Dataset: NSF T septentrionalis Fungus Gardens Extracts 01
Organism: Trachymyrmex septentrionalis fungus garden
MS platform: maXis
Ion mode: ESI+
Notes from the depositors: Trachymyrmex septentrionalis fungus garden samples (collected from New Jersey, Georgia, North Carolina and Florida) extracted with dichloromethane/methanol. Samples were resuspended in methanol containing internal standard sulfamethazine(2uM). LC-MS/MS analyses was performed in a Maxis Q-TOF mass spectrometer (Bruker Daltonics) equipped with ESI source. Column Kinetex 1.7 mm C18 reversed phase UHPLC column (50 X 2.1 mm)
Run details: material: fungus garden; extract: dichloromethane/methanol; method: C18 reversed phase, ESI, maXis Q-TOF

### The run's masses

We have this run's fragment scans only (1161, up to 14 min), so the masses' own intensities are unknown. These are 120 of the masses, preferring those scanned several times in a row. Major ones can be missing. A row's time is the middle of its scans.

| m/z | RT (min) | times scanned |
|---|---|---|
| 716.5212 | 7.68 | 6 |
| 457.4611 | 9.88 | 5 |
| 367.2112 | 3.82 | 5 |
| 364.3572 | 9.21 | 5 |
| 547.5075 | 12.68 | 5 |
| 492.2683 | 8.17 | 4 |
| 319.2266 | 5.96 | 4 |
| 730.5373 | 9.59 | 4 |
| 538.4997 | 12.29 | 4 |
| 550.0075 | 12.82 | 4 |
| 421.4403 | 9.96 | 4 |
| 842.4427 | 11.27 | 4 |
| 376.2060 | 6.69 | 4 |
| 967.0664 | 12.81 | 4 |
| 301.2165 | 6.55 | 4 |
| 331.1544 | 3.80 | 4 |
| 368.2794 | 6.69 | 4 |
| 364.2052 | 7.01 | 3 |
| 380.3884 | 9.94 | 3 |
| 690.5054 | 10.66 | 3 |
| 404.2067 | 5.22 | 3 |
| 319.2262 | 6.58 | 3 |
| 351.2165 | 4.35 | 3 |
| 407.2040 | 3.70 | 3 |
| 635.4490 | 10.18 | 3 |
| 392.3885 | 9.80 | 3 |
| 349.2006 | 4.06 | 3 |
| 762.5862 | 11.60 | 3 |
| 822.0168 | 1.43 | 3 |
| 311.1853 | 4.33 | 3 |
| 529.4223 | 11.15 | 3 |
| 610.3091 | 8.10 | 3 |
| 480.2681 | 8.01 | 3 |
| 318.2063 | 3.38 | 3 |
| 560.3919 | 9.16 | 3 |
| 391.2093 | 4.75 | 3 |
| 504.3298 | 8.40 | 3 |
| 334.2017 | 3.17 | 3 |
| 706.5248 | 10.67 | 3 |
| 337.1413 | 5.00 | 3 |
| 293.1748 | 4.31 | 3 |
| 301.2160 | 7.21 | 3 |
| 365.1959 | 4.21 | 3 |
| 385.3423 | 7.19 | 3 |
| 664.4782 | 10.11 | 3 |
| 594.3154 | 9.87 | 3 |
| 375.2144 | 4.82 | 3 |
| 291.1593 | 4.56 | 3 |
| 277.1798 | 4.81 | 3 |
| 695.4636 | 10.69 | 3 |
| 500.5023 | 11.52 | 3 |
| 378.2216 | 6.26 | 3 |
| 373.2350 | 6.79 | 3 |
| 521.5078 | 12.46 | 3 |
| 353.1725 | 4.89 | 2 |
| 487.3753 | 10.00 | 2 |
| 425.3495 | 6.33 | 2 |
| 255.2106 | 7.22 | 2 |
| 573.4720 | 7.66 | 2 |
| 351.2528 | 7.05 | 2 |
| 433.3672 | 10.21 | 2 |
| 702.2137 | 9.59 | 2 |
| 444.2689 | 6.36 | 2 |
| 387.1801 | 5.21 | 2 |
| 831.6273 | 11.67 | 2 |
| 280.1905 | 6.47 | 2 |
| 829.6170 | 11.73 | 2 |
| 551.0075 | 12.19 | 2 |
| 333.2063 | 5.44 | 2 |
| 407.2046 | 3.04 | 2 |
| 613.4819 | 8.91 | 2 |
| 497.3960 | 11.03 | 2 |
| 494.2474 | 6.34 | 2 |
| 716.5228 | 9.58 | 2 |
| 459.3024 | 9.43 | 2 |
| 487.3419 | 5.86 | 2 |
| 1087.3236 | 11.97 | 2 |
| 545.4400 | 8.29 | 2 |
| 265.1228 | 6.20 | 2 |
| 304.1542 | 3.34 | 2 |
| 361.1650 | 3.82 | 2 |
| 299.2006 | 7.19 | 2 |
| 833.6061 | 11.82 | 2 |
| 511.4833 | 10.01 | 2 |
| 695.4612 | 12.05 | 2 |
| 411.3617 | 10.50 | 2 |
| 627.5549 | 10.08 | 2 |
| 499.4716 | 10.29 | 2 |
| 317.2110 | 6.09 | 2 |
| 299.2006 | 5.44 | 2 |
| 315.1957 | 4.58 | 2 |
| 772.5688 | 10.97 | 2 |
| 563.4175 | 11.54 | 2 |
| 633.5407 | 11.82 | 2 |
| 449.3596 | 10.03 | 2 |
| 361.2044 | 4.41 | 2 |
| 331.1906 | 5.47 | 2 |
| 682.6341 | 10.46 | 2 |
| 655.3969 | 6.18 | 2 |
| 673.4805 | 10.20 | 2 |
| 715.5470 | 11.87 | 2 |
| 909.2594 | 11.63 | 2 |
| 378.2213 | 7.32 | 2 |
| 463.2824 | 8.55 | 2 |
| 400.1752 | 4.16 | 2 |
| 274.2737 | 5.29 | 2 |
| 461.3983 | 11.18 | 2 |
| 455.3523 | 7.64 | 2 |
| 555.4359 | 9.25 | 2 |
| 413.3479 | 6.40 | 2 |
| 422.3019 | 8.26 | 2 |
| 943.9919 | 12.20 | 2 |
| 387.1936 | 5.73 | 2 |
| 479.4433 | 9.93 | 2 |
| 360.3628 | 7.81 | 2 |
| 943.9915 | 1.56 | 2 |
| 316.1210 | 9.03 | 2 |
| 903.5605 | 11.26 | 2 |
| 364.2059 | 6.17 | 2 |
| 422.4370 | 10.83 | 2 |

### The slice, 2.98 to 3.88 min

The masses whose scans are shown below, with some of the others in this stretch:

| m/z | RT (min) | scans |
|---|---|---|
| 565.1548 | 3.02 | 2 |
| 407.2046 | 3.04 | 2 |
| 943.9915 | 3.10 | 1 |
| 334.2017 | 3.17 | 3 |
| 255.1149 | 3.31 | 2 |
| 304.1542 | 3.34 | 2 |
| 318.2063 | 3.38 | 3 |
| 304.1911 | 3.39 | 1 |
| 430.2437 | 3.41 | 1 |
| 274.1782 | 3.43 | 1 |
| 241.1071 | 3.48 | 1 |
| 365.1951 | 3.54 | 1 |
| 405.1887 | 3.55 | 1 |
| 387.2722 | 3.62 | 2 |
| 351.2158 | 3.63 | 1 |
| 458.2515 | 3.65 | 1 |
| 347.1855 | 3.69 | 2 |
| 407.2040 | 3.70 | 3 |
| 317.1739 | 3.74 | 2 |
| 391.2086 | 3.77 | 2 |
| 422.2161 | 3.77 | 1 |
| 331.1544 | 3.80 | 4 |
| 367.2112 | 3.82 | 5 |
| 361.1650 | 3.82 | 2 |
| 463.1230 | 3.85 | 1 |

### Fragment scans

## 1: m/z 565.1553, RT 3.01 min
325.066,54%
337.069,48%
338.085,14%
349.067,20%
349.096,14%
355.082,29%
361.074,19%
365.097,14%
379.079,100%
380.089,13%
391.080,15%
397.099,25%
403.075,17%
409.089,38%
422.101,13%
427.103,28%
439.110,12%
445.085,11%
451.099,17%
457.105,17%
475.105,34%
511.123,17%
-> The ion is C26H29O14+.

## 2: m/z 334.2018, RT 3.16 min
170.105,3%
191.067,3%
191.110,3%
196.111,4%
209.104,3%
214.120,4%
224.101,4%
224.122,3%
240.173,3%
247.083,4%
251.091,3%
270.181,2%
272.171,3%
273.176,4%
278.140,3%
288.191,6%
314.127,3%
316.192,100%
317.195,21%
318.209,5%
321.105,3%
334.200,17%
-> Ion C19H28NO4+, likely [M+H]+ of C19H27NO4; structure open. Confidence 0.85.
Fragment ions:
  316.192 C19H26NO3+
  334.200 C19H28NO4+ precursor
Chance of each structure for C19H27NO4 [M+H]+:
  0.50 Drotebanol, COc1ccc2c(c1OC)C13CCN(C)C(C2)C1(O)CCC(O)C3
  0.11 Methiosetin, CC(O)C1C(=O)C(=C(O)C2C(C)C=CC3CCCCC32)C(=O)N1C
  0.39 other

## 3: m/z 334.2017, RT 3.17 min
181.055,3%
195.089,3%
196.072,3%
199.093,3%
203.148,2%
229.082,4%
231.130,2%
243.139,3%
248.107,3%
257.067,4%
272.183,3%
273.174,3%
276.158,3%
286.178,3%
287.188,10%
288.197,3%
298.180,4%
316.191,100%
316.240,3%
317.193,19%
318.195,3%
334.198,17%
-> Ion C19H28NO4+, likely [M+H]+ of C19H27NO4; structure open. Confidence 0.81.
Fragment ions:
  316.191 C19H26NO3+
  334.198 C19H28NO4+ precursor
Chance of each structure for C19H27NO4 [M+H]+:
  0.50 Drotebanol, COc1ccc2c(c1OC)C13CCN(C)C(C2)C1(O)CCC(O)C3
  0.04 COc1cc2c(cc1OC)C1CC(=O)C(CC(C)(C)O)CN1CC2
  0.46 other

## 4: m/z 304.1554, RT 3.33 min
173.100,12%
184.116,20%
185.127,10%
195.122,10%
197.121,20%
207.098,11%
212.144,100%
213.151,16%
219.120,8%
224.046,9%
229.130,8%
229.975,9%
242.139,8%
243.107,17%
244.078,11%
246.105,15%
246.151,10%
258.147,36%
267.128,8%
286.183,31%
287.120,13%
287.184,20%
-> Ion formula probably C17H22NO4+. A better scan would help confirm this.

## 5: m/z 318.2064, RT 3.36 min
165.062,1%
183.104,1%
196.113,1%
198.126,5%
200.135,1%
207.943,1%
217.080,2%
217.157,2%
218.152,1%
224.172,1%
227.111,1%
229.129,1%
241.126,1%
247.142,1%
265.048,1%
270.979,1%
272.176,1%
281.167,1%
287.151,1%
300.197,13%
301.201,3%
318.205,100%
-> The ion is C19H28NO3+. Confidence 0.93.
Fragment ions:
  300.197 C19H26NO2+
  318.205 C19H28NO3+ precursor

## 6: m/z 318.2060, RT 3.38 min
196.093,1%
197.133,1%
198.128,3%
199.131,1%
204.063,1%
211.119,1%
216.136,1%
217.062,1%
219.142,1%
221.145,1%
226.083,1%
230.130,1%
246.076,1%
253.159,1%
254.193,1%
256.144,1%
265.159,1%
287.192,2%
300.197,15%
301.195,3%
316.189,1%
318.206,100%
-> The ion is C19H28NO3+. Confidence 0.95.
Fragment ions:
  198.128 C14H16N+
  253.159 C18H21O+
  265.159 C19H21O+
  300.197 C19H26NO2+
  318.206 C19H28NO3+ precursor

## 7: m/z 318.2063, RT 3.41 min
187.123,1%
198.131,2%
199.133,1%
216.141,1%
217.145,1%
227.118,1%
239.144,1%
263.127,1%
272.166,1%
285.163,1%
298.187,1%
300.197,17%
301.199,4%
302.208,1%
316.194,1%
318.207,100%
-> The ion is C19H28NO3+. A better scan would help confirm this. Confidence 0.96.
Fragment ions:
  199.133 C11H19O3+
  300.197 C19H26NO2+
  318.207 C19H28NO3+ precursor

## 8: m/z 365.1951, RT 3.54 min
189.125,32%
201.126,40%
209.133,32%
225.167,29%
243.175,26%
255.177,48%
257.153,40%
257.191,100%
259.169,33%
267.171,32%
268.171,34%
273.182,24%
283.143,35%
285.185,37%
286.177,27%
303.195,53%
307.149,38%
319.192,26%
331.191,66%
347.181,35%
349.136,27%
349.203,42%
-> Ion C20H29O6+, likely [M+H]+ of C20H28O6; structure open. Some main peaks are unassigned, so the spectrum may be mixed.

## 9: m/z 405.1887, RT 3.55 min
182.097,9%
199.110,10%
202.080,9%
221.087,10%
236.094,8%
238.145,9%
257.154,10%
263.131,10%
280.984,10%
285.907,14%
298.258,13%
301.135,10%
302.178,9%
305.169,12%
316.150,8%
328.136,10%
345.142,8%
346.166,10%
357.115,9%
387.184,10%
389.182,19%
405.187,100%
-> Ion formula probably C20H30NaO7+. Another ion of the same compound would help confirm this.

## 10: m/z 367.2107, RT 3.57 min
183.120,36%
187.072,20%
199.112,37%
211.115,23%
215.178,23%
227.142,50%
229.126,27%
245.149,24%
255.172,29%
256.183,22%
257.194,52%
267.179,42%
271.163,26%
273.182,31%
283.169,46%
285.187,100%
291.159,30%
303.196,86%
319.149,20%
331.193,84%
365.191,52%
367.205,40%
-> Ion C20H31O6+, likely [M+H]+ of C20H30O6; structure open.

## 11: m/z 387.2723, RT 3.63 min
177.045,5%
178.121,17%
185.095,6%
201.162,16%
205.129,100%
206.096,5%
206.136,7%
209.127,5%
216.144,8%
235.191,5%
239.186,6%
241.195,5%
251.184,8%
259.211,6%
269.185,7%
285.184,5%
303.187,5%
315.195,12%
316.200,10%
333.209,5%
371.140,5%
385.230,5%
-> The ion is C20H36N4NaO2+. A better scan would help confirm this.

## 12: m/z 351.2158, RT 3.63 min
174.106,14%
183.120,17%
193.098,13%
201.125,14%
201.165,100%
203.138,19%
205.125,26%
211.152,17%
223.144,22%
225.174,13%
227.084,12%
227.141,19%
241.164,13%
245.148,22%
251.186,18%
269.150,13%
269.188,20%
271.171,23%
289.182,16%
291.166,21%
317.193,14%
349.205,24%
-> Ion formula probably C20H31O5+. Some main peaks are unassigned, so the spectrum may be mixed.

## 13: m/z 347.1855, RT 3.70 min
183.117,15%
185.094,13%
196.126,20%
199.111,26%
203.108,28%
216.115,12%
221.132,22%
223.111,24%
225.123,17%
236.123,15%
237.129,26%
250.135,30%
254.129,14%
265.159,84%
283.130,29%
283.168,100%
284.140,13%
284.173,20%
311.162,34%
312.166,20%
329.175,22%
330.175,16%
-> Ion C20H27O5+, likely [M+H]+ of C20H26O5; structure open. Confidence 0.75.
Fragment ions:
  183.117 C14H15+
  199.111 C14H15O+
  216.115 C14H16O2+•
  221.132 C17H17+
  250.135 C18H18O+•
  254.129 C17H18O2+•
  265.159 C19H21O+
  283.168 C19H23O2+
  284.140 C18H20O3+•
  329.175 C20H25O4+

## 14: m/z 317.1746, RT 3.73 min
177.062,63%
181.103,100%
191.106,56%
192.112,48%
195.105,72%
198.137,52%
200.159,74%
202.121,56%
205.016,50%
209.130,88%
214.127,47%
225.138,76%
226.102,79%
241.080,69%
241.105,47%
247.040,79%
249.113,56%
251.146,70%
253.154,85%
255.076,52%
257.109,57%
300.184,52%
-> Ion formula probably C19H25O4+. Some main peaks are unassigned, so the spectrum may be mixed.

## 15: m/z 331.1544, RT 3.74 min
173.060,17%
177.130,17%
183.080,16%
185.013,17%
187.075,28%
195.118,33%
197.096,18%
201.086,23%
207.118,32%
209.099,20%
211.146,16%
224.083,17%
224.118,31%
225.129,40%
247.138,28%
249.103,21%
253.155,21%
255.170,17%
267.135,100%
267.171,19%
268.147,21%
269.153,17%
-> Ion formula probably C19H23O5+.

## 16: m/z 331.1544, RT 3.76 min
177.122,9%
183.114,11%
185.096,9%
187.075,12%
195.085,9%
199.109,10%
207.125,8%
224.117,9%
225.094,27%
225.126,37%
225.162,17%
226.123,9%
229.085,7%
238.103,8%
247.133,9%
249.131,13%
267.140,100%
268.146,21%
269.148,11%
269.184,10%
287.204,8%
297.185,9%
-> Ion formula probably C19H23O5+.

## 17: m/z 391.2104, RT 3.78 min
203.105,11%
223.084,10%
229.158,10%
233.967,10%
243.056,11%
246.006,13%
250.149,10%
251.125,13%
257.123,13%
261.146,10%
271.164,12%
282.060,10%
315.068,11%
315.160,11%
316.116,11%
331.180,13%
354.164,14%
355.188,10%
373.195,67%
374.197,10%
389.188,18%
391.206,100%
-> Neutral losses: C6H10O5 to 229.158.

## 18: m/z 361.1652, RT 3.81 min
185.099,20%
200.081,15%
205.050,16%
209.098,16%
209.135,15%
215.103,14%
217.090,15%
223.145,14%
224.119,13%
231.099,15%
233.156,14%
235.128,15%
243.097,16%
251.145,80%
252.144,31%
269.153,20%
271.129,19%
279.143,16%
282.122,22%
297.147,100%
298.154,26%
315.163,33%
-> The ion is C20H25O6+. A better scan would help confirm this.

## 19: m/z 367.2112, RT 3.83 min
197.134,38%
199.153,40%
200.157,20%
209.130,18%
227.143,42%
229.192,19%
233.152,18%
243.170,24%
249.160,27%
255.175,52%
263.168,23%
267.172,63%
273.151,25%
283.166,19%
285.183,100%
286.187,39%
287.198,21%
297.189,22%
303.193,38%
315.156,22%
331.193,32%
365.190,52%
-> Ion formula probably C20H31O6+. Some main peaks are unassigned, so the spectrum may be mixed.

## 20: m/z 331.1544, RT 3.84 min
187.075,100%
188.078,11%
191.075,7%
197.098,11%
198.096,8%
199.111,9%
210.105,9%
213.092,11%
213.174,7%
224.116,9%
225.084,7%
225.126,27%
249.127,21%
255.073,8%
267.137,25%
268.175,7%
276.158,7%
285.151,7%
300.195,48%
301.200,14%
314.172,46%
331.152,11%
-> Ion formula probably C19H23O5+. Confidence 0.86.
Fragment ions:
  187.075 C12H11O2+
  199.111 C14H15O+
  225.126 C16H17O+
  249.127 C18H17O+
  267.137 C18H19O2+
  331.152 C19H23O5+ precursor

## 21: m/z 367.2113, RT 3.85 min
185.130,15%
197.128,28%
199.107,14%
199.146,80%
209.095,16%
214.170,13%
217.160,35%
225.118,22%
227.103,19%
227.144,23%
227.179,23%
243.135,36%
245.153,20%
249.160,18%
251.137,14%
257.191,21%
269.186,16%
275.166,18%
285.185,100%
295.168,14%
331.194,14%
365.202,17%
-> Ion C20H31O6+, likely [M+H]+ of C20H30O6; structure open. Some main peaks are unassigned, so the spectrum may be mixed.

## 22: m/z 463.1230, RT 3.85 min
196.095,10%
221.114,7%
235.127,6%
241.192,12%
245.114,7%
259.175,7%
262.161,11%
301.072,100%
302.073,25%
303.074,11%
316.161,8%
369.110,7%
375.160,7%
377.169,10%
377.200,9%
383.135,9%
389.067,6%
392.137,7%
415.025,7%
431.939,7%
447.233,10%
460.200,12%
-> The ion is C22H23O11+.

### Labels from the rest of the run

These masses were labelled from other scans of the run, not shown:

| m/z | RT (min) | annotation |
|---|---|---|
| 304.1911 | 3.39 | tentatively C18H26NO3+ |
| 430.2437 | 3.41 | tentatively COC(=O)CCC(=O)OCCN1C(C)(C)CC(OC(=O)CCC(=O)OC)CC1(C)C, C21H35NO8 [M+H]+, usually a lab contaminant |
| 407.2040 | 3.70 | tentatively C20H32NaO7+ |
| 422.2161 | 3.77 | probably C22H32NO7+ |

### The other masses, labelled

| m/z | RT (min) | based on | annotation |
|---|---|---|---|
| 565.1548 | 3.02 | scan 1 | probably C26H29O14+ |
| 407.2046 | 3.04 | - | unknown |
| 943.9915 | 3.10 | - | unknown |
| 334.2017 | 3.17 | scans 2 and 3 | probably C19H27NO4 [M+H]+ |
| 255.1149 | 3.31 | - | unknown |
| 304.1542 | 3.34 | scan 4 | tentatively C17H22NO4+ |
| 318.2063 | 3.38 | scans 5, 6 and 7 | C19H28NO3+ |
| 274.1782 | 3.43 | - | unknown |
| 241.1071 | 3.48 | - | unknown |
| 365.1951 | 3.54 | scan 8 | probably C20H28O6 [M+H]+ (the spectrum may be mixed) |
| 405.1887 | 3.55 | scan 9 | tentatively C20H30NaO7+ |
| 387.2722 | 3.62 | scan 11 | probably C20H36N4NaO2+ |
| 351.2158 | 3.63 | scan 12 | tentatively C20H31O5+ (the spectrum may be mixed) |
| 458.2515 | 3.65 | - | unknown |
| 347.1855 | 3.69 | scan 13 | probably C20H26O5 [M+H]+ |
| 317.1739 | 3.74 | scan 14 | tentatively C19H25O4+ (the spectrum may be mixed) |
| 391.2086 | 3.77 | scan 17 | unknown |
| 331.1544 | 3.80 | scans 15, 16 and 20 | tentatively C19H23O5+ |
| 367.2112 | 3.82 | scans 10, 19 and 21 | probably C20H30O6 [M+H]+ |
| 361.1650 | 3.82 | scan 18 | probably C20H25O6+ |
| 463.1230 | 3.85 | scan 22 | probably C22H23O11+ |